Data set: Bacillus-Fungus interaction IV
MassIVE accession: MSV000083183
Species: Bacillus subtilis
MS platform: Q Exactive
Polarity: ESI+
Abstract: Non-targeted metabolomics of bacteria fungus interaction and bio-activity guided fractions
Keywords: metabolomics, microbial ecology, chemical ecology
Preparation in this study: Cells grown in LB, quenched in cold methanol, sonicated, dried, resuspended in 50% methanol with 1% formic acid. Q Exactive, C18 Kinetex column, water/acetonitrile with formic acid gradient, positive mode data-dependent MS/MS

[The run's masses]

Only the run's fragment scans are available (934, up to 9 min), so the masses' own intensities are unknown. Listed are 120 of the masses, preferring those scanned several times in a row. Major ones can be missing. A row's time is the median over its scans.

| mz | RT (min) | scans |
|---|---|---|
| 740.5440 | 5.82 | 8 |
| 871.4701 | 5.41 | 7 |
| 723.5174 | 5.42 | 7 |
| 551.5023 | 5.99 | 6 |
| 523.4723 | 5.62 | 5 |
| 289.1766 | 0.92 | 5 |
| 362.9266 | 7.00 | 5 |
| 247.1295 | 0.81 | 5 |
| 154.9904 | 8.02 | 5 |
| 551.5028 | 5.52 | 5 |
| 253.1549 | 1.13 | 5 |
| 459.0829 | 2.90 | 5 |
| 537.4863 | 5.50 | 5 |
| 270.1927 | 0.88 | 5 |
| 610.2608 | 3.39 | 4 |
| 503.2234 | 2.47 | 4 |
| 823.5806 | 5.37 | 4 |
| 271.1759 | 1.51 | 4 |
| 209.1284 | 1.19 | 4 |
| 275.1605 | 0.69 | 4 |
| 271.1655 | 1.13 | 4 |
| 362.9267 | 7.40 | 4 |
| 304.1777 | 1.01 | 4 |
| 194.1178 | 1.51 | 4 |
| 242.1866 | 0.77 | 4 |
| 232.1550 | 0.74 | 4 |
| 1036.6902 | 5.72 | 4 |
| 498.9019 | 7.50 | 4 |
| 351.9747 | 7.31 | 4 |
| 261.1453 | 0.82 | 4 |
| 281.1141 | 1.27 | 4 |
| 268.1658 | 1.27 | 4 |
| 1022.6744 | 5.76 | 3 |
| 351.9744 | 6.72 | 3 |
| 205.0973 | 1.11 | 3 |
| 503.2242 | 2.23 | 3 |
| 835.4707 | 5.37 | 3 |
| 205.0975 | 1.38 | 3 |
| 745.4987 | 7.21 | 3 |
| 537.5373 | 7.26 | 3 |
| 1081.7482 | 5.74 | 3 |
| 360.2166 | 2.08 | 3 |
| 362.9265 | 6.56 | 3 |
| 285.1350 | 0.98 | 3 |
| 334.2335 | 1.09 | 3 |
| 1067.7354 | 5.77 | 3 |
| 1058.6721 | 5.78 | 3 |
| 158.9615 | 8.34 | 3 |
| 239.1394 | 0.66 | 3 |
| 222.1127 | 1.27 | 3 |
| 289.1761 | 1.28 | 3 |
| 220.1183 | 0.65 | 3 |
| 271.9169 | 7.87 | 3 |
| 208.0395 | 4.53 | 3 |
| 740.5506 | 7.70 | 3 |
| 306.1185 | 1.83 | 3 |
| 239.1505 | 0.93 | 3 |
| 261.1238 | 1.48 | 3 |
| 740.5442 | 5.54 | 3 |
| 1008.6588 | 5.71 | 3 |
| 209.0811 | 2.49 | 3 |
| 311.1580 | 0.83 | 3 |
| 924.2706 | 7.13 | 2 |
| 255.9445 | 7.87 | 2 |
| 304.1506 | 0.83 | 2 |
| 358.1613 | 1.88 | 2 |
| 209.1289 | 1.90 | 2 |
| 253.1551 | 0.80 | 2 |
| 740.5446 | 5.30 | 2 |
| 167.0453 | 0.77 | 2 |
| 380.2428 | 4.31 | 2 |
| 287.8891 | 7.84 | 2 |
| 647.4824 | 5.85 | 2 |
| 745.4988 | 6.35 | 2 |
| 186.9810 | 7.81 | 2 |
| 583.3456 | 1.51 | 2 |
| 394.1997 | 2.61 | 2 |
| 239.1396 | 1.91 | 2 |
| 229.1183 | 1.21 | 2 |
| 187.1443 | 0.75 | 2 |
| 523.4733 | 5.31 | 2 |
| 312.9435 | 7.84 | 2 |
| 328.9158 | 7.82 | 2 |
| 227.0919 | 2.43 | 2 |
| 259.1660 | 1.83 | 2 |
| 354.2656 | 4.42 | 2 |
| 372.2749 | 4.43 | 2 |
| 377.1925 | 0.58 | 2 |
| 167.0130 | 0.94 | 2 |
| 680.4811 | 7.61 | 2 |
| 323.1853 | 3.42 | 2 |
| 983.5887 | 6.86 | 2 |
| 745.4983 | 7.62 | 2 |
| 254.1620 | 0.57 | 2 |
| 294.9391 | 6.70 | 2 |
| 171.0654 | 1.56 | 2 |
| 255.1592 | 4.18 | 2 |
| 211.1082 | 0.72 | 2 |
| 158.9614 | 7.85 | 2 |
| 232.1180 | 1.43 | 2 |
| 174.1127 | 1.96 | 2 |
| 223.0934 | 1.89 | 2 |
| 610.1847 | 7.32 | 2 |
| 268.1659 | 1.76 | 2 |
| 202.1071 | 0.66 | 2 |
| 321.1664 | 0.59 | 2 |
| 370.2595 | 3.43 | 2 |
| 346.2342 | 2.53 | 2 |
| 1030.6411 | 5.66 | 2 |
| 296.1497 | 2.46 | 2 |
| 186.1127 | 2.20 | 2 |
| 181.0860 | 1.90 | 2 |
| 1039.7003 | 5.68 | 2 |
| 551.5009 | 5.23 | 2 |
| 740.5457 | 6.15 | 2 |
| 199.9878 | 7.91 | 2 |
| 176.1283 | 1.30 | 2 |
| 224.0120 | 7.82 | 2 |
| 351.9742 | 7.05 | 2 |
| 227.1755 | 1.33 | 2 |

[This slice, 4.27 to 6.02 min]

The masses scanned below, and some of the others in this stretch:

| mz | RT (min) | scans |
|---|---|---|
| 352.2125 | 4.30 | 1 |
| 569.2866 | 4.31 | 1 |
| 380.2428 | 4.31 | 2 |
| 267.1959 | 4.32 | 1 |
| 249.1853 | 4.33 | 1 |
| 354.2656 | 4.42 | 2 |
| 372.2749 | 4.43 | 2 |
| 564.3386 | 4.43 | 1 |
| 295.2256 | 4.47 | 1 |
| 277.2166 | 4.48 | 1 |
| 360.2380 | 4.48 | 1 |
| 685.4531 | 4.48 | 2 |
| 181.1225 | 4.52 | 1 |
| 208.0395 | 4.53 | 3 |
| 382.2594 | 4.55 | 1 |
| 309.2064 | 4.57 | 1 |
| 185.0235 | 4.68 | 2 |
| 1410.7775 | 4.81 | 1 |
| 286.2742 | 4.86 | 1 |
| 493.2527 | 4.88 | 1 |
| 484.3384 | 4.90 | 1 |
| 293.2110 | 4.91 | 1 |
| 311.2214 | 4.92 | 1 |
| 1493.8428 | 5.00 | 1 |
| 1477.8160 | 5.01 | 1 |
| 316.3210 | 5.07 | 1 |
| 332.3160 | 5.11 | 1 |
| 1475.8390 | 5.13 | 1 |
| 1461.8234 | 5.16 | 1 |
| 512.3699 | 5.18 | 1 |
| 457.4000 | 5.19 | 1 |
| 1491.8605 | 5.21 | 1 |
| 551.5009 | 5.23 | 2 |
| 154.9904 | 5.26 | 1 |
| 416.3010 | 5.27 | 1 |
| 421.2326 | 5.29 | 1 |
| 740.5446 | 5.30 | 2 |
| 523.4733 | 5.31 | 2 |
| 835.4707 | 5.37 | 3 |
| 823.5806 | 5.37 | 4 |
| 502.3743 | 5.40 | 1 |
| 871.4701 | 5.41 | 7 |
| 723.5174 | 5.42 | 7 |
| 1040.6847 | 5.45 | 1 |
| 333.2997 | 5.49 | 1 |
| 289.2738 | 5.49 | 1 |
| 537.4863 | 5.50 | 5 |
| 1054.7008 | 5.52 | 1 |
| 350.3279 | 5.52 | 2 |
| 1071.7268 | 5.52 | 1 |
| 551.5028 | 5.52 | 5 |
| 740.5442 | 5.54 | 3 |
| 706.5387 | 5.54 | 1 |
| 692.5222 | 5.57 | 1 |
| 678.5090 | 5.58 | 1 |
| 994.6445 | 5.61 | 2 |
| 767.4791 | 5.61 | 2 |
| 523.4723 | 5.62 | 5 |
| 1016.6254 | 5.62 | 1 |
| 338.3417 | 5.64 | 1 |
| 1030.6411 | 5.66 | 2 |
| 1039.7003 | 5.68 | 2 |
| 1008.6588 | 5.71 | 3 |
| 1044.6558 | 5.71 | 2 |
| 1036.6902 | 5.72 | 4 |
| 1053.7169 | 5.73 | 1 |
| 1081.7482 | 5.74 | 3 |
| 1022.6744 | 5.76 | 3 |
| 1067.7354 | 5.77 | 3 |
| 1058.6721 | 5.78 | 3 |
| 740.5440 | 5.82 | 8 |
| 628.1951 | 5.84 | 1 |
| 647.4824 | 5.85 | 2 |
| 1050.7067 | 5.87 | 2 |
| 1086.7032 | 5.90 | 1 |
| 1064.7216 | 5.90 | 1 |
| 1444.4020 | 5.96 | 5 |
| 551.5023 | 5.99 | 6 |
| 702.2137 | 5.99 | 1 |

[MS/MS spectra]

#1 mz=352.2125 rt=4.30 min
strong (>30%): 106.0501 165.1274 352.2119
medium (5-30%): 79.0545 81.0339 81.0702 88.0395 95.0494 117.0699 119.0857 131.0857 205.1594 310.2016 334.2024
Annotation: The ion is C19H30NO5+. Confidence 0.99.
Peaks: 352.2119 precursor; 334.2024 C19H28NO4+ (H2O lost); 310.2016 C17H28NO4+ (C2H2O lost); 205.1594 C14H21O+ (C5H9NO4 lost); 165.1274 C11H17O+ (C8H13NO4 lost); 131.0857 C10H11+; 119.0857 C9H11+; 117.0699 C9H9+; 106.0501 C3H8NO3+; 95.0494 C6H7O+; 88.0395 C3H6NO2+; 81.0702 C6H9+; 81.0339 C5H5O+; 79.0545 C6H7+

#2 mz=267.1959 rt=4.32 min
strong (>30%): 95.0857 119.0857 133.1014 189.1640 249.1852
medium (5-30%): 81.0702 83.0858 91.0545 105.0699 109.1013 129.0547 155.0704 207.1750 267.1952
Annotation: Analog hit: 4-hydroxy-6-[2-(2-methyl-1,2,4a,5,6,7,8,8a-octahydronaphthalen-1-yl)ethyl]oxan-2-one | CC1C=CC2CCCCC2C1CCC1CC(O)CC(=O)O1 | [M+H]+ | delta -26.0157 | -C2H2. (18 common, 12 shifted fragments) That gives C16H26O3 ([M+H]+). The scaffold is a hypothesis.
Peaks: 267.1952 precursor; 249.1852 C16H25O2+ (H2O lost); 207.1750 C14H23O+ (C2H4O2 lost); 189.1640 C14H21+ (C2H6O3 lost); 133.1014 C10H13+ (C6H14O3 lost); 119.0857 C9H11+ (C7H16O3 lost); 109.1013 C8H13+ (C8H14O3 lost); 105.0699 C8H9+ (C8H18O3 lost); 95.0857 C7H11+ (C9H16O3 lost); 91.0545 C7H7+ (C9H20O3 lost); 83.0858 C6H11+ (C10H16O3 lost); 81.0702 C6H9+ (C10H18O3 lost)

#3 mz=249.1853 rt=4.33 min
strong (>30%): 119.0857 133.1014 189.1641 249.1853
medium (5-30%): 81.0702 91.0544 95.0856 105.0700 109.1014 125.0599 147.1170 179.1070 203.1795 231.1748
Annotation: Comes out with scan 2, and the two masses fit one molecule, C16H26O3, as [M+H]+ there and [M+H-H2O]+ here. So this ion is probably C16H25O2+.
Peaks: 249.1853 precursor; 231.1748 C16H23O+ (H2O lost); 203.1795 C15H23+ (CH2O2 lost); 189.1641 C14H21+ (C2H4O2 lost); 179.1070 C11H15O2+ (C5H10 lost); 147.1170 C11H15+ (C5H10O2 lost); 133.1014 C10H13+ (C6H12O2 lost); 125.0599 C7H9O2+ (C9H16 lost); 119.0857 C9H11+ (C7H14O2 lost); 109.1014 C8H13+ (C8H12O2 lost); 105.0700 C8H9+ (C8H16O2 lost); 95.0856 C7H11+ (C9H14O2 lost); 91.0544 C7H7+ (C9H18O2 lost); 81.0702 C6H9+ (C10H16O2 lost)

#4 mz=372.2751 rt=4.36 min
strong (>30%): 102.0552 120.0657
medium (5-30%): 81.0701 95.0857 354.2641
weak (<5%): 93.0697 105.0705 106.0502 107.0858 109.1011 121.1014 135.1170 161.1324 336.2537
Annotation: C20H38NO5+; most likely C20H37NO5 as [M+H]+. No structure assigned. Confidence 0.99.
Possible structures for C20H37NO5 [M+H]+ (probability): CCCCCCCCC(=O)CCCCCCC(=O)NC(C(=O)O)C(C)O (in silico): 5%; none of these: 95%
Peaks: 354.2641 C20H36NO4+ (H2O lost); 161.1324 C12H17+; 120.0657 C4H10NO3+; 102.0552 C4H8NO2+; 95.0857 C7H11+; 81.0701 C6H9+

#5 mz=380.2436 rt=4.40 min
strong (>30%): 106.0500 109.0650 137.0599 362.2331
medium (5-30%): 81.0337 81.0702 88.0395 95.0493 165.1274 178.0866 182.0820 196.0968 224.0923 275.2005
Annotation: The ion is C21H34NO5+. Confidence 0.99.
Peaks: 362.2331 C21H32NO4+ (H2O lost); 275.2005 C18H27O2+ (C3H7NO3 lost); 224.0923 C11H14NO4+ (C10H20O lost); 196.0968 C10H14NO3+ (C11H20O2 lost); 182.0820 C9H12NO3+ (C12H22O2 lost); 178.0866 C10H12NO2+; 165.1274 C11H17O+; 137.0599 C8H9O2+; 109.0650 C7H9O+; 106.0500 C3H8NO3+; 95.0493 C6H7O+; 88.0395 C3H6NO2+; 81.0702 C6H9+; 81.0337 C5H5O+

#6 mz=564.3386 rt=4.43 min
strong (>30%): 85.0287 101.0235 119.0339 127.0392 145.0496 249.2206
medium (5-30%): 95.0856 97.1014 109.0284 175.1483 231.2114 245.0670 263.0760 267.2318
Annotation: C27H50NO11+; most likely C27H46O11 as [M+NH4]+. No structure assigned. Confidence 0.99.
Peaks: 267.2318 C17H31O2+; 263.0760 C10H15O8+; 249.2206 C17H29O+; 245.0670 C10H13O7+; 231.2114 C17H27+; 175.1483 C13H19+; 145.0496 C6H9O4+; 127.0392 C6H7O3+; 119.0339 C4H7O4+; 109.0284 C6H5O2+; 101.0235 C4H5O3+; 97.1014 C7H13+; 95.0856 C7H11+; 85.0287 C4H5O2+

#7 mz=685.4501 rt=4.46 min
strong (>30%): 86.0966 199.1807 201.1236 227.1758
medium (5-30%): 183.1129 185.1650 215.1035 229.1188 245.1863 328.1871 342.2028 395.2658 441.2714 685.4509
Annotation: C33H61N6O9+; most likely C33H60N6O9 as [M+H]+. No structure assigned. Confidence 1.00.
Peaks: 685.4509 precursor; 441.2714 C21H37N4O6+; 342.2028 C16H28N3O5+; 328.1871 C15H26N3O5+; 245.1863 C12H25N2O3+; 227.1758 C12H23N2O2+; 201.1236 C9H17N2O3+; 199.1807 C11H23N2O+; 185.1650 C10H21N2O+; 183.1129 C9H15N2O2+; 86.0966 C5H12N+

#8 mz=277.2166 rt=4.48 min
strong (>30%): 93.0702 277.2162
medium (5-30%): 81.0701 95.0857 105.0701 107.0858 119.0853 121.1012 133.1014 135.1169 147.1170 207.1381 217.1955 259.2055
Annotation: The ion is C18H29O2+. Confidence 1.00.
Peaks: 277.2162 precursor; 259.2055 C18H27O+ (H2O lost); 217.1955 C16H25+ (C2H4O2 lost); 207.1381 C13H19O2+ (C5H10 lost); 147.1170 C11H15+ (C7H14O2 lost); 135.1169 C10H15+ (C8H14O2 lost); 133.1014 C10H13+ (C8H16O2 lost); 121.1012 C9H13+ (C9H16O2 lost); 119.0853 C9H11+ (C9H18O2 lost); 107.0858 C8H11+ (C10H18O2 lost); 105.0701 C8H9+ (C10H20O2 lost); 95.0857 C7H11+ (C11H18O2 lost); 93.0702 C7H9+ (C11H20O2 lost); 81.0701 C6H9+ (C12H20O2 lost)

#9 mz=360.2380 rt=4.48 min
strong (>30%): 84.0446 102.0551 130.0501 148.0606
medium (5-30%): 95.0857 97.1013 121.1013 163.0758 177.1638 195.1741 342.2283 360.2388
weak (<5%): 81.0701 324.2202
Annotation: C18H34NO6+; most likely C18H33NO6 as [M+H]+. No structure assigned. Confidence 0.99.
Possible structures for C18H33NO6 [M+H]+ (probability): 3-hydroxytridecanoyl glutamic acid, CCCCCCCCCCC(O)CC(=O)NC(CCC(=O)O)C(=O)O (in silico): 12%; none of these: 88%
Peaks: 360.2388 precursor; 342.2283 C18H32NO5+ (H2O lost); 195.1741 C13H23O+ (C5H11NO5 lost); 177.1638 C13H21+ (C5H13NO6 lost); 163.0758 C10H11O2+; 148.0606 C5H10NO4+; 130.0501 C5H8NO3+; 121.1013 C9H13+; 102.0551 C4H8NO2+; 97.1013 C7H13+; 95.0857 C7H11+; 84.0446 C4H6NO+; 81.0701 C6H9+

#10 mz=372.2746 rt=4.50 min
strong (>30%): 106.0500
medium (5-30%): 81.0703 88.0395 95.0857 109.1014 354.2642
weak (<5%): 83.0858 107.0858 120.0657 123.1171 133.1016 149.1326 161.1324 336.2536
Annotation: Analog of FA 15:1 amide of serine; mass difference +44.0262, +C2H4O. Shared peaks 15, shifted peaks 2. Ion C20H38NO5+, neutral C20H37NO5. The link is tentative.
Peaks: 354.2642 C20H36NO4+ (H2O lost); 149.1326 C11H17+; 123.1171 C9H15+; 109.1014 C8H13+; 107.0858 C8H11+; 106.0500 C3H8NO3+; 95.0857 C7H11+; 88.0395 C3H6NO2+; 83.0858 C6H11+; 81.0703 C6H9+

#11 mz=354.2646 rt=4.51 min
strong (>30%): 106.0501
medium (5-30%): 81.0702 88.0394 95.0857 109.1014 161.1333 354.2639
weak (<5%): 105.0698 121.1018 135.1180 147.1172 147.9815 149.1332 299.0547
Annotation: Comes out with scan 4, and the two masses fit one molecule, C20H37NO5, as [M+H]+ there and [M+H-H2O]+ here. That would make the ion C20H36NO4+.
Peaks: 354.2639 precursor; 161.1333 C12H17+ (C8H19NO4 lost); 149.1332 C11H17+; 147.1172 C11H15+; 135.1180 C10H15+; 121.1018 C9H13+; 109.1014 C8H13+; 106.0501 C3H8NO3+; 105.0698 C8H9+; 95.0857 C7H11+; 88.0394 C3H6NO2+; 81.0702 C6H9+

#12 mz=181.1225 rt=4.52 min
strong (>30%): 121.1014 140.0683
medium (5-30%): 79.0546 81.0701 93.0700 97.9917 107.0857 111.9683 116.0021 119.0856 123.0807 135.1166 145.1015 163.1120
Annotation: C11H17O2+; most likely C11H16O2 as [M+H]+. No structure assigned. Confidence 0.83.
Peaks: 163.1120 C11H15O+ (H2O lost); 145.1015 C11H13+ (2 H2O lost); 135.1166 C10H15+ (CH2O2 lost); 123.0807 C8H11O+ (C3H6O lost); 121.1014 C9H13+ (C2H4O2 lost); 119.0856 C9H11+ (C2H6O2 lost); 107.0857 C8H11+ (C3H6O2 lost); 93.0700 C7H9+ (C4H8O2 lost); 81.0701 C6H9+ (C5H8O2 lost); 79.0546 C6H7+ (C5H10O2 lost)

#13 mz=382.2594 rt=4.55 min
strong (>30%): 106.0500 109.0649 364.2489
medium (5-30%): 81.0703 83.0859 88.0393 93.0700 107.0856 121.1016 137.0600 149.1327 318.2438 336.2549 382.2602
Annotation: C21H36NO5+; most likely C21H35NO5 as [M+H]+. No structure assigned. Confidence 0.75.
Peaks: 382.2602 precursor; 364.2489 C21H34NO4+ (H2O lost); 336.2549 C20H34NO3+ (CH2O2 lost); 318.2438 C20H32NO2+ (CH2O2 + H2O lost); 149.1327 C11H17+; 137.0600 C8H9O2+; 121.1016 C9H13+; 109.0649 C7H9O+; 107.0856 C8H11+; 106.0500 C3H8NO3+; 93.0700 C7H9+; 88.0393 C3H6NO2+; 83.0859 C6H11+; 81.0703 C6H9+

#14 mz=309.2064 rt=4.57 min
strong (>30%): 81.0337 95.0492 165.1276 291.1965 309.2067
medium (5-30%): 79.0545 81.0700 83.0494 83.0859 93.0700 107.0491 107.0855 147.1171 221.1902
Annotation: The ion is C18H29O4+. Confidence 1.00.
Peaks: 309.2067 precursor; 291.1965 C18H27O3+ (H2O lost); 221.1902 C15H25O+ (C3H4O3 lost); 165.1276 C11H17O+ (C7H12O3 lost); 147.1171 C11H15+ (C7H14O4 lost); 107.0855 C8H11+; 107.0491 C7H7O+; 95.0492 C6H7O+; 93.0700 C7H9+; 83.0859 C6H11+; 83.0494 C5H7O+; 81.0700 C6H9+; 81.0337 C5H5O+; 79.0545 C6H7+

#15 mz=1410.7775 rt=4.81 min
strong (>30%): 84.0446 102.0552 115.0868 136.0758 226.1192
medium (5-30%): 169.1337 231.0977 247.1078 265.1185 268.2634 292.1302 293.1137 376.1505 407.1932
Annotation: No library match. No formula scored well. Small ions: 136.0758 C8H10NO+, 115.0868 C5H11N2O+, 102.0552 C4H8NO2+, 84.0446 C4H6NO+.

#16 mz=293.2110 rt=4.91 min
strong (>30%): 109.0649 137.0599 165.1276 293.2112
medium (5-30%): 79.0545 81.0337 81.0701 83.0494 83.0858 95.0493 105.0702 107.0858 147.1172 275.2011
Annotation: The ion is C18H29O3+. Confidence 0.99.
Peaks: 293.2112 precursor; 275.2011 C18H27O2+ (H2O lost); 165.1276 C11H17O+ (C7H12O2 lost); 147.1172 C11H15+ (C7H14O3 lost); 137.0599 C8H9O2+ (C10H20O lost); 109.0649 C7H9O+ (C11H20O2 lost); 107.0858 C8H11+ (C10H18O3 lost); 105.0702 C8H9+ (C10H20O3 lost); 95.0493 C6H7O+ (C12H22O2 lost); 83.0858 C6H11+; 83.0494 C5H7O+; 81.0701 C6H9+; 81.0337 C5H5O+; 79.0545 C6H7+

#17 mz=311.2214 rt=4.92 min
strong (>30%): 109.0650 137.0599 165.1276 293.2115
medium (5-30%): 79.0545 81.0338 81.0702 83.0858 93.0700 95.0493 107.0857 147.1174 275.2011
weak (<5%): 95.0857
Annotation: The ion is C18H31O4+. Confidence 1.00.
Peaks: 293.2115 C18H29O3+ (H2O lost); 275.2011 C18H27O2+ (2 H2O lost); 165.1276 C11H17O+ (C7H14O3 lost); 147.1174 C11H15+ (C7H16O4 lost); 137.0599 C8H9O2+ (C10H22O2 lost); 109.0650 C7H9O+; 107.0857 C8H11+; 95.0857 C7H11+; 95.0493 C6H7O+; 93.0700 C7H9+; 83.0858 C6H11+; 81.0702 C6H9+; 81.0338 C5H5O+; 79.0545 C6H7+

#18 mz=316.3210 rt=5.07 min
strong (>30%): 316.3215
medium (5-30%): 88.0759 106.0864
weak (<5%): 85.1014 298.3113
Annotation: The ion is C19H42NO2+. Confidence 1.00.
Peaks: 316.3215 precursor; 298.3113 C19H40NO+ (H2O lost); 85.1014 C6H13+

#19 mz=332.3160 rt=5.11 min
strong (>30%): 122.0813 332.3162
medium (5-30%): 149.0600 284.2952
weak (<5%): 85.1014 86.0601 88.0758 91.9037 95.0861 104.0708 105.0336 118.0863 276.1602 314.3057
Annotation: Ion formula probably C19H42NO3+. Confidence 0.87.
Possible structures for C19H42NO3 [M]+ (probability): CCCCCCCCCCCCCCC[N+](O)(CCO)CCO (in silico): 14%; none of these: 86%
Peaks: 332.3162 precursor; 314.3057 C19H40NO2+ (H2O lost); 284.2952 C18H38NO+ (CH4O2 lost); 122.0813 C4H12NO3+; 118.0863 C5H12NO2+; 88.0758 C4H10NO+; 86.0601 C4H8NO+; 85.1014 C6H13+

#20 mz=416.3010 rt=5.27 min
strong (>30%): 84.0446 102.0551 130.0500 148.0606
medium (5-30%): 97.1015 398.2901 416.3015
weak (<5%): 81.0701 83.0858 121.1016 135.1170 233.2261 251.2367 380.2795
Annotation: C22H42NO6+; most likely C22H41NO6 as [M+H]+. No structure assigned. Confidence 1.00. Likely class: Carboxylic acids and derivatives.
Possible structures for C22H41NO6 [M+H]+ (probability): CCCCCCCCCCCCCCC(O)CC(=O)NC(CCC(=O)O)C(=O)O (in silico): 19%; none of these: 81%
Peaks: 416.3015 precursor; 398.2901 C22H40NO5+ (H2O lost); 148.0606 C5H10NO4+; 130.0500 C5H8NO3+; 121.1016 C9H13+; 102.0551 C4H8NO2+; 97.1015 C7H13+; 84.0446 C4H6NO+; 83.0858 C6H11+; 81.0701 C6H9+

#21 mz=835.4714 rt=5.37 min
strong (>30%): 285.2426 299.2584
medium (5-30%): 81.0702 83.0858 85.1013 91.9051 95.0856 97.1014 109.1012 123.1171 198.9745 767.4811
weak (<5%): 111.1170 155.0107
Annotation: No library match. No formula scored well. Small ions: 123.1171 C9H15+, 109.1012 C8H13+, 97.1014 C7H13+, 95.0856 C7H11+, 85.1013 C6H13+, 83.0858 C6H11+, 81.0702 C6H9+.

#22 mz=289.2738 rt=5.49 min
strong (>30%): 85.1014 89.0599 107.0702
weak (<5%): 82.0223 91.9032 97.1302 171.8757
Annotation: C17H37O3+; most likely C17H36O3 as [M+H]+. No structure assigned. Confidence 0.96.
Peaks: 107.0702 C4H11O3+ (C13H26 lost); 85.1014 C6H13+

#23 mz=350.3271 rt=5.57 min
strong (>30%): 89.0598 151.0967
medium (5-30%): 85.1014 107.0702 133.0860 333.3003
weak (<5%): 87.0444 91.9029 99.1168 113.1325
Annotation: C19H44NO4+; most likely C19H40O4 as [M+NH4]+. No structure assigned. Confidence 0.94.
Possible structures for C19H40O4 [M+NH4]+ (probability): 2-[2-(2-tridecoxyethoxy)ethoxy]ethanol, CCCCCCCCCCCCCOCCOCCOCCO: 50%; 2-[2-(2-tridecan-2-yloxyethoxy)ethoxy]ethanol, CCCCCCCCCCCC(C)OCCOCCOCCO: 9%; none of these: 41%
Peaks: 333.3003 C19H41O4+ (NH3 lost); 151.0967 C6H15O4+ (C13H29N lost); 107.0702 C4H11O3+; 85.1014 C6H13+

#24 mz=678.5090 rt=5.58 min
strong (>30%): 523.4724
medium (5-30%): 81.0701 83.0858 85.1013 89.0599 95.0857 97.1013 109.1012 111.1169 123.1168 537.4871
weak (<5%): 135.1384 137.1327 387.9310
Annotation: The ion is C36H73NO8P+. Confidence 0.99.
Peaks: 537.4871 C34H65O4+ (C2H8NO4P lost); 523.4724 C33H63O4+ (C3H10NO4P lost); 137.1327 C10H17+; 123.1168 C9H15+; 111.1169 C8H15+; 109.1012 C8H13+; 97.1013 C7H13+; 95.0857 C7H11+; 85.1013 C6H13+; 83.0858 C6H11+; 81.0701 C6H9+

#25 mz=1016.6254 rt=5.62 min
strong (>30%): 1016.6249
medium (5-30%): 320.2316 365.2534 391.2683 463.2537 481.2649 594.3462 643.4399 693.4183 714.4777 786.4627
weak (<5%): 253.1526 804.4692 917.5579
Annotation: C50H87N7NaO13+; most likely C50H87N7O13 as [M+Na]+. No structure assigned. Confidence 0.98.
Possible structures for C50H87N7O13 [M+Na]+ (probability): CC(C)CCCCCCCC1CC(=O)NC(CCC(=O)O)C(=O)NC(CC(C)C)C(=O)NC(CC(C)C)C(=O)NC(C(C)C)C(=O)NC(CC(=O)O)C(=O)NC(CC(C)C)C(=O)NC(C(C)C)C(=O)O1: 43%; CCC(C)CCCCCCC1CC(=O)NC(CCC(=O)O)C(=O)NC(CC(C)C)C(=O)NC(CC(C)C)C(=O)NC(C(C)C)C(=O)NC(CC(=O)O)C(=O)NC(CC(C)C)C(=O)NC(C(C)C)C(=O)O1: 6%; none of these: 51%
Peaks: 1016.6249 precursor; 320.2316 C16H31N3NaO2+; 253.1526 C11H22N2NaO3+

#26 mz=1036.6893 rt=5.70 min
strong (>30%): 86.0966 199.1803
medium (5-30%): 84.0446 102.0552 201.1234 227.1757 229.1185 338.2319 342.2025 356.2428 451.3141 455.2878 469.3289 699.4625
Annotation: Tentatively Pumilacidin B, CC(C)CCCCCCCCCC1CC(=O)NC(CCC(=O)O)C(=O)NC(CC(C)C)C(=O)NC(CC(C)C)C(=O)NC(CC(C)C)C(=O)NC(CC(=O)O)C(=O)NC(CC(C)C)C(=O)NC(C(C)C)C(=O)O1 or a related isomer (C53H93N7O13, [M+H]+). Confidence 0.52. Likely class: Peptidomimetics.
Peaks: 451.3141 C20H43N4O7+; 356.2428 C19H34NO5+; 229.1185 C10H17N2O4+; 227.1757 C12H23N2O2+; 201.1234 C9H17N2O3+; 199.1803 C11H23N2O+; 102.0552 C4H8NO2+; 86.0966 C5H12N+; 84.0446 C4H6NO+

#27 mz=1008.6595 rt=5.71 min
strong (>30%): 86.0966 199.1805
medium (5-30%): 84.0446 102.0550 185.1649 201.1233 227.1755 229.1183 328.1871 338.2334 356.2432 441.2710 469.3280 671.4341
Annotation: C51H90N7O13+; most likely C51H89N7O13 as [M+H]+. No structure assigned. Confidence 0.99.
Possible structures for C51H89N7O13 [M+H]+ (probability): CC(C)CCCCCCCCC1CC(=O)NC(CCC(=O)O)C(=O)NC(CC(C)C)C(=O)NC(CC(C)C)C(=O)NC(C(C)C)C(=O)NC(CC(=O)O)C(=O)NC(CC(C)C)C(=O)NC(C(C)C)C(=O)O1: 27%; CCCCCCCCCCCC1CC(=O)NC(CCC(=O)O)C(=O)NC(CC(C)C)C(=O)NC(CC(C)C)C(=O)NC(C(C)C)C(=O)NC(CC(=O)O)C(=O)NC(CC(C)C)C(=O)NC(C(C)C)C(=O)O1 (in silico): 5%; CCC(C)CCCCCCCC1CC(=O)NC(CCC(=O)O)C(=O)NC(CC(C)C)C(=O)NC(CC(C)C)C(=O)NC(C(C)C)C(=O)NC(CC(=O)O)C(=O)NC(CC(C)C)C(=O)NC(C(C)C)C(=O)O1: 4%; none of these: 64%
Peaks: 229.1183 C10H17N2O4+; 227.1755 C12H23N2O2+; 201.1233 C9H17N2O3+; 199.1805 C11H23N2O+; 185.1649 C10H21N2O+; 102.0550 C4H8NO2+; 86.0966 C5H12N+; 84.0446 C4H6NO+

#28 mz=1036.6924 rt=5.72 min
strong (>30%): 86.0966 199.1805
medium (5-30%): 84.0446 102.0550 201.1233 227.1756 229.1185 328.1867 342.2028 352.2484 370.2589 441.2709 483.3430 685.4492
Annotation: C53H94N7O13+; most likely C53H93N7O13 as [M+H]+. No structure assigned. Confidence 1.00. Likely class: Peptidomimetics.
Peaks: 229.1185 C10H17N2O4+; 227.1756 C12H23N2O2+; 201.1233 C9H17N2O3+; 199.1805 C11H23N2O+; 102.0550 C4H8NO2+; 86.0966 C5H12N+; 84.0446 C4H6NO+

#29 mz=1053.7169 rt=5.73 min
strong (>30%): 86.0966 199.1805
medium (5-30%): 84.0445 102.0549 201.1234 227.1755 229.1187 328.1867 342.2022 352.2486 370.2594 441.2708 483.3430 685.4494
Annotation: Appears at about the same time as scan 26, and together they fit one molecule, C53H93N7O13, as [M+H]+ there and [M+NH4]+ here. Without that clue: Tentatively CCCCCCCCCCCCC1CC(=O)NC(CCC(=O)O)C(=O)NC(CC(C)C)C(=O)NC(CC(C)C)C(=O)NC(C(C)C)C(=O)NC(CC(=O)O)C(=O)NC(CC(C)C)C(=O)NC(CC(C)C)C(=O)O1 or a related isomer (C53H93N7O13, [M+NH4]+). Confidence 0.52.
Possible structures for C53H93N7O13 [M+NH4]+ (probability): CCCCCCCCCCCCC1CC(=O)NC(CCC(=O)O)C(=O)NC(CC(C)C)C(=O)NC(CC(C)C)C(=O)NC(C(C)C)C(=O)NC(CC(=O)O)C(=O)NC(CC(C)C)C(=O)NC(CC(C)C)C(=O)O1: 6%; Surfactin C, CC(C)CCCCCCCCCC1CC(O)=NC(CCC(=O)O)C(O)=NC(CC(C)C)C(O)=NC(CC(C)C)C(O)=NC(C(C)C)C(O)=NC(CC(=O)O)C(O)=NC(CC(C)C)C(O)=NC(CC(C)C)C(=O)O1: 6%; none of these: 88%
Peaks: 227.1755 C12H23N2O2+; 201.1234 C9H17N2O3+; 199.1805 C11H23N2O+; 102.0549 C4H8NO2+; 86.0966 C5H12N+; 84.0445 C4H6NO+

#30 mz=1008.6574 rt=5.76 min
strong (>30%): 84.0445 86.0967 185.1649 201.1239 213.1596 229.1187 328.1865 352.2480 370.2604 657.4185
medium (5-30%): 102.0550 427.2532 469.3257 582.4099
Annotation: Tentatively Digyalipopeptide A, CC(C)CCCCCCCCCC1CC(=O)NC(CCC(=O)O)C(=O)NC(C(C)C)C(=O)NC(CC(=O)O)C(=O)NC(CC(C)C)C(=O)NC(C(C)C)C(=O)NC(CC(C)C)C(=O)NC(C(C)C)C(=O)O1 or a related isomer (C51H89N7O13, [M+H]+). Confidence 0.52.
Peaks: 352.2480 C20H34NO4+; 328.1865 C15H26N3O5+; 213.1596 C11H21N2O2+; 201.1239 C9H17N2O3+; 185.1649 C10H21N2O+; 102.0550 C4H8NO2+; 86.0967 C5H12N+; 84.0445 C4H6NO+

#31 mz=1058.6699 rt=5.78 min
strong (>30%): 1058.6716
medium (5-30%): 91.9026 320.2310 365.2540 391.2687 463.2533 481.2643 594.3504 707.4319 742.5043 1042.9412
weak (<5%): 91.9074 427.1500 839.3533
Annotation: Elutes with scan 26, and together they fit one molecule, C53H93N7O13, as [M+H]+ there and [M+Na]+ here. The ion is then C53H93N7NaO13+.
Possible structures for C53H93N7O13 [M+Na]+ (probability): Surfactin C, CC(C)CCCCCCCCCC1CC(O)=NC(CCC(=O)O)C(O)=NC(CC(C)C)C(O)=NC(CC(C)C)C(O)=NC(C(C)C)C(O)=NC(CC(=O)O)C(O)=NC(CC(C)C)C(O)=NC(CC(C)C)C(=O)O1: 18%; CC(C)CCCCCCCCCCC1OC(=O)C(CC(C)C)NC(=O)C(CC(C)C)NC(=O)C(CC(=O)O)NC(=O)C(C(C)C)NC(=O)C(CC(C)C)NC(=O)C(CC(C)C)NC(=O)C(CCC(=O)O)NC1=O: 10%; CCCCCCCCCCCCC1CC(=O)NC(CCC(=O)O)C(=O)NC(CC(C)C)C(=O)NC(CC(C)C)C(=O)NC(C(C)C)C(=O)NC(CC(=O)O)C(=O)NC(CC(C)C)C(=O)NC(CC(C)C)C(=O)O1: 7%; CCC(C)CCCCCCCCC1CC(O)=NC(CCC(=O)O)C(O)=NC(CC(C)C)C(O)=NC(CC(C)C)C(O)=NC(C(C)C)C(O)=NC(CC(=O)O)C(O)=NC(CC(C)C)C(O)=NC(CC(C)C)C(=O)O1: 6%; CCC(C)CCCCCCCCC1CC(=O)NC(CCC(=O)O)C(=O)NC(CC(C)C)C(=O)NC(CC(C)C)C(=O)NC(C(C)C)C(=O)NC(CC(=O)O)C(=O)NC(CC(C)C)C(=O)NC(C(C)CC)C(=O)O1: 5%; none of these: 54%

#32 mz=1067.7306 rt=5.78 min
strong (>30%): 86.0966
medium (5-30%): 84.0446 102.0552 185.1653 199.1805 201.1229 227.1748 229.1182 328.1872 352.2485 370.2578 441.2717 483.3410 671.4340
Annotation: C54H99N8O13+; most likely C54H95N7O13 as [M+NH4]+. No structure assigned. Confidence 0.93.
Possible structures for C54H95N7O13 [M+NH4]+ (probability): Surfactin D, CC(C)CCCCCCCCCCC1CC(=O)NC(CCC(=O)O)C(=O)NC(CC(C)C)C(=O)NC(CC(C)C)C(=O)NC(C(C)C)C(=O)NC(CC(=O)O)C(=O)NC(CC(C)C)C(=O)NC(CC(C)C)C(=O)O1: 10%; none of these: 90%
Peaks: 229.1182 C10H17N2O4+; 227.1748 C12H23N2O2+; 201.1229 C9H17N2O3+; 199.1805 C11H23N2O+; 185.1653 C10H21N2O+; 102.0552 C4H8NO2+; 86.0966 C5H12N+; 84.0446 C4H6NO+

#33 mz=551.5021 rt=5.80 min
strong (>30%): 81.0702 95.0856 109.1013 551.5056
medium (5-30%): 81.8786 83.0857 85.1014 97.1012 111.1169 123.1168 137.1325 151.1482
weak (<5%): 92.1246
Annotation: Ion formula probably C35H67O4+.
Peaks: 551.5056 precursor; 151.1482 C11H19+; 137.1325 C10H17+; 123.1168 C9H15+; 111.1169 C8H15+; 109.1013 C8H13+; 97.1012 C7H13+; 95.0856 C7H11+; 85.1014 C6H13+; 83.0857 C6H11+; 81.0702 C6H9+

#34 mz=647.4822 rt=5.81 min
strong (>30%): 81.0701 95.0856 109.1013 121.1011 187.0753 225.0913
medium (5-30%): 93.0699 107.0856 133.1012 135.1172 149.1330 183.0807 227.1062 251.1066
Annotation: Ion formula probably C46H63O2+. Confidence 0.58.
Peaks: 251.1066 C17H15O2+; 227.1062 C15H15O2+; 225.0913 C15H13O2+; 187.0753 C12H11O2+; 183.0807 C13H11O+; 149.1330 C11H17+; 135.1172 C10H15+; 133.1012 C10H13+; 121.1011 C9H13+; 109.1013 C8H13+; 107.0856 C8H11+; 95.0856 C7H11+; 93.0699 C7H9+; 81.0701 C6H9+

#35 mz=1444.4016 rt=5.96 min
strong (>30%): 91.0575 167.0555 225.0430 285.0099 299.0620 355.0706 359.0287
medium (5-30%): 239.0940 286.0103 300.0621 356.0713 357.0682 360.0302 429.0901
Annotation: Likely siloxane background ion. Confidence 0.95.

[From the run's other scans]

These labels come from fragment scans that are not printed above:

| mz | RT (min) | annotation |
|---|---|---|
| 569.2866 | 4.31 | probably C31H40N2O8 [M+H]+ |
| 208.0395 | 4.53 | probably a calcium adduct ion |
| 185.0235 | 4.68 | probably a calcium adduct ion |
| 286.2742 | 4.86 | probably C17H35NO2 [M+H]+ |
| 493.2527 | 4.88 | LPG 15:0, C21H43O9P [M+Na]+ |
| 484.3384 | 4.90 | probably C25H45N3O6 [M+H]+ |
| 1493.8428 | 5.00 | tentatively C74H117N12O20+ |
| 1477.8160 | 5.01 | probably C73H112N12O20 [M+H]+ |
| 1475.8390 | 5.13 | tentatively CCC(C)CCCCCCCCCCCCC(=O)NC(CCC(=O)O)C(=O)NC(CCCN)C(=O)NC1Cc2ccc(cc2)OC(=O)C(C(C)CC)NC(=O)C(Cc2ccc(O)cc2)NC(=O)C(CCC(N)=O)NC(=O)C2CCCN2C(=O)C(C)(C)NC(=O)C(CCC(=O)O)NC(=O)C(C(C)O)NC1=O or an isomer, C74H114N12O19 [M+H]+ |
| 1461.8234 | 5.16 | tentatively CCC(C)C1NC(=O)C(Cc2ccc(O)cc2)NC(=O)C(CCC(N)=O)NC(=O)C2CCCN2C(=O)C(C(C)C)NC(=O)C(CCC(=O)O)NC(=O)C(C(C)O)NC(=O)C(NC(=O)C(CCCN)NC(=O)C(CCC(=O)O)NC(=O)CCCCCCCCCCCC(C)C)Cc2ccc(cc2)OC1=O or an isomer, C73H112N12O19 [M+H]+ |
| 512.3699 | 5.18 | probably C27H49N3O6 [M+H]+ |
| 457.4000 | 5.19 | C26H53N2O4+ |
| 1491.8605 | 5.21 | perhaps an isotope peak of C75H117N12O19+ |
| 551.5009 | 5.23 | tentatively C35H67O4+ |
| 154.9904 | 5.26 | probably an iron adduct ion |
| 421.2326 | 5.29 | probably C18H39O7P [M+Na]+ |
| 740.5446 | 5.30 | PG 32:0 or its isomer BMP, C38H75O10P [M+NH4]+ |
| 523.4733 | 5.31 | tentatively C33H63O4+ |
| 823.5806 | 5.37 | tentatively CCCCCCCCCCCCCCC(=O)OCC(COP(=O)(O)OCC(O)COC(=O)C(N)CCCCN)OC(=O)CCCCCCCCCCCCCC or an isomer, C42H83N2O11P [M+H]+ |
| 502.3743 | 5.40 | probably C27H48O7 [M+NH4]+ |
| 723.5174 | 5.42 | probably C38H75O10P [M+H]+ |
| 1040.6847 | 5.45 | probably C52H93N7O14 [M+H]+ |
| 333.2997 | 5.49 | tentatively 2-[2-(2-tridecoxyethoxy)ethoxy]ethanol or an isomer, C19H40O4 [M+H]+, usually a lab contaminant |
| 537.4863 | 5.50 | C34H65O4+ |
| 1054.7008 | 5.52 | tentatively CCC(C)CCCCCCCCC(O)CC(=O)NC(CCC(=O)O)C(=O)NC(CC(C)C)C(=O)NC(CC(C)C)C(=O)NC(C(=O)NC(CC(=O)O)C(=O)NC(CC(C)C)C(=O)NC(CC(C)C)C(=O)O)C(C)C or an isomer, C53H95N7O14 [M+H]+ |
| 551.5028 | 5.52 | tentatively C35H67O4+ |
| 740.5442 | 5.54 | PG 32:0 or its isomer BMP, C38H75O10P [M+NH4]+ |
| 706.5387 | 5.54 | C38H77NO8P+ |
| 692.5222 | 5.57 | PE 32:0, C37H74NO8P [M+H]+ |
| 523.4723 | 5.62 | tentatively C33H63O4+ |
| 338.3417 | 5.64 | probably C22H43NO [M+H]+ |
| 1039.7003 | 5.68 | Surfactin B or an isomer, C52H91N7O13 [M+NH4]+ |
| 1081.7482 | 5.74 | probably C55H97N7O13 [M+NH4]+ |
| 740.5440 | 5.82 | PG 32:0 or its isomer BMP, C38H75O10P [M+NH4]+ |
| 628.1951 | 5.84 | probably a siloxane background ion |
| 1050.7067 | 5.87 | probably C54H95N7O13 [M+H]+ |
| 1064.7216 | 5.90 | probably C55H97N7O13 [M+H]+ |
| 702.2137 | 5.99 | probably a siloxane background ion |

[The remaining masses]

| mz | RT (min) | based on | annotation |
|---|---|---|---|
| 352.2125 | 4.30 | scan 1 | C19H30NO5+ |
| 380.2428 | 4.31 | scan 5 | C21H34NO5+ |
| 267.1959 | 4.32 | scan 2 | probably C16H26O3 [M+H]+ |
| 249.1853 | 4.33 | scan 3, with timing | probably [M+H-H2O]+ of the molecule that gives 267.1959 (C16H26O3) |
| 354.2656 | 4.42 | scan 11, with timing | probably [M+H-H2O]+ of the molecule that gives 372.2749 (C20H37NO5) |
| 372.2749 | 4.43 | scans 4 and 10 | probably C20H37NO5 [M+H]+ |
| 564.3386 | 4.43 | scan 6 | probably C27H46O11 [M+NH4]+ |
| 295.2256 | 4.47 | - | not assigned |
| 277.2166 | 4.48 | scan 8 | C18H29O2+ |
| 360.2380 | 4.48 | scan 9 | probably C18H33NO6 [M+H]+ |
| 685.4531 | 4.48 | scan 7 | probably C33H60N6O9 [M+H]+ |
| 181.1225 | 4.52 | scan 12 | probably C11H16O2 [M+H]+ |
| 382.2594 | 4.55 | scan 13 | probably C21H35NO5 [M+H]+ |
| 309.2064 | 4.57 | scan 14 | C18H29O4+ |
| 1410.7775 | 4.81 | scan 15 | not assigned |
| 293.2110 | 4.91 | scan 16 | C18H29O3+ |
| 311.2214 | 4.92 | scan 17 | C18H31O4+ |
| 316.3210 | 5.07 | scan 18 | C19H42NO2+ |
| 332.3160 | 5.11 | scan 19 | tentatively C19H42NO3+ |
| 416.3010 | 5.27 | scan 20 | probably C22H41NO6 [M+H]+ |
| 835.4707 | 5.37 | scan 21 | not assigned |
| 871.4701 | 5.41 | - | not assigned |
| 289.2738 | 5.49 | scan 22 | probably C17H36O3 [M+H]+ |
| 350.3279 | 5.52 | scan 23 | probably C19H40O4 [M+NH4]+ |
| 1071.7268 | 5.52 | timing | probably [M+NH4]+ of the molecule that gives 1054.7008 (C53H95N7O14) |
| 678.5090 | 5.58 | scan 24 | C36H73NO8P+ |
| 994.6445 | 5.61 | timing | probably [M+H]+ of the molecule that gives 1016.6254 (C50H87N7O13) |
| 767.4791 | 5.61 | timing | probably [M+2Na-H]+ of the molecule that gives 740.5442 (PG 32:0 or its isomer BMP) |
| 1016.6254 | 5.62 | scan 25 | probably C50H87N7O13 [M+Na]+ |
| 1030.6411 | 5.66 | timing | probably [M+Na]+ of the molecule that gives 1008.6588 (tentatively Digyalipopeptide A or an isomer) |
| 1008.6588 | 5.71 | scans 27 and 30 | tentatively Digyalipopeptide A or an isomer, C51H89N7O13 [M+H]+ |
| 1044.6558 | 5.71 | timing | probably [M+Na]+ of the molecule that gives 1039.7003 (Surfactin B or an isomer) |
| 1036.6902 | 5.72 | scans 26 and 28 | tentatively Pumilacidin B or an isomer, C53H93N7O13 [M+H]+ |
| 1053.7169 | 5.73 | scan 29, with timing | tentatively CCCCCCCCCCCCC1CC(=O)NC(CCC(=O)O)C(=O)NC(CC(C)C)C(=O)NC(CC(C)C)C(=O)NC(C(C)C)C(=O)NC(CC(=O)O)C(=O)NC(CC(C)C)C(=O)NC(CC(C)C)C(=O)O1 or an isomer, C53H93N7O13 [M+NH4]+, though it may just be [M+NH4]+ of the molecule that gives 1036.6902 (tentatively Pumilacidin B or an isomer) |
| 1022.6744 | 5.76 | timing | probably [M+H]+ of the molecule that gives 1039.7003 (Surfactin B or an isomer) |
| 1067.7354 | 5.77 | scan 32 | probably C54H95N7O13 [M+NH4]+ |
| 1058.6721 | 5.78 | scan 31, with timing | probably [M+Na]+ of the molecule that gives 1036.6902 (tentatively Pumilacidin B or an isomer) |
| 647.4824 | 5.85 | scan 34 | tentatively C46H63O2+ |
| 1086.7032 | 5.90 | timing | probably [M+Na]+ of the molecule that gives 1064.7216 (C55H97N7O13) |
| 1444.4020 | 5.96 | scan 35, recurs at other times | probably a siloxane background ion (perhaps background, or a peak's tail) |
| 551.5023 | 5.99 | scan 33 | tentatively C35H67O4+ |

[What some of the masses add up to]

- At 4.32 min, 2 masses probably come from one molecule, C16H26O3: 267.1959 [M+H]+ and 249.1853 [M+H-H2O]+.
- At 4.43 min, 2 masses probably come from one molecule, C20H37NO5: 372.2749 [M+H]+ and 354.2656 [M+H-H2O]+.
- At 5.52 min, 2 masses probably come from one molecule, tentatively CCC(C)CCCCCCCCC(O)CC(=O)NC(CCC(=O)O)C(=O)NC(CC(C)C)C(=O)NC(CC(C)C)C(=O)NC(C(=O)NC(CC(=O)O)C(=O)NC(CC(C)C)C(=O)NC(CC(C)C)C(=O)O)C(C)C or an isomer (C53H95N7O14): 1054.7008 [M+H]+ and 1071.7268 [M+NH4]+.
- At 5.54 min, 2 masses probably come from one molecule, PG 32:0 or its isomer BMP (C38H75O10P): 740.5442 [M+NH4]+ and 767.4791 [M+2Na-H]+.
- At 5.62 min, 2 masses probably come from one molecule, C50H87N7O13: 1016.6254 [M+Na]+ and 994.6445 [M+H]+.
- At 5.68 min, 3 masses probably come from one molecule, Surfactin B or an isomer (C52H91N7O13): 1039.7003 [M+NH4]+, 1022.6744 [M+H]+ and 1044.6558 [M+Na]+.
- At 5.71 min, 2 masses probably come from one molecule, tentatively Digyalipopeptide A or an isomer (C51H89N7O13): 1008.6588 [M+H]+ and 1030.6411 [M+Na]+.
- At 5.72 min, 2 masses probably come from one molecule, tentatively Pumilacidin B or an isomer (C53H93N7O13): 1036.6902 [M+H]+ and 1058.6721 [M+Na]+.
- At 5.90 min, 2 masses probably come from one molecule, C55H97N7O13: 1064.7216 [M+H]+ and 1086.7032 [M+Na]+.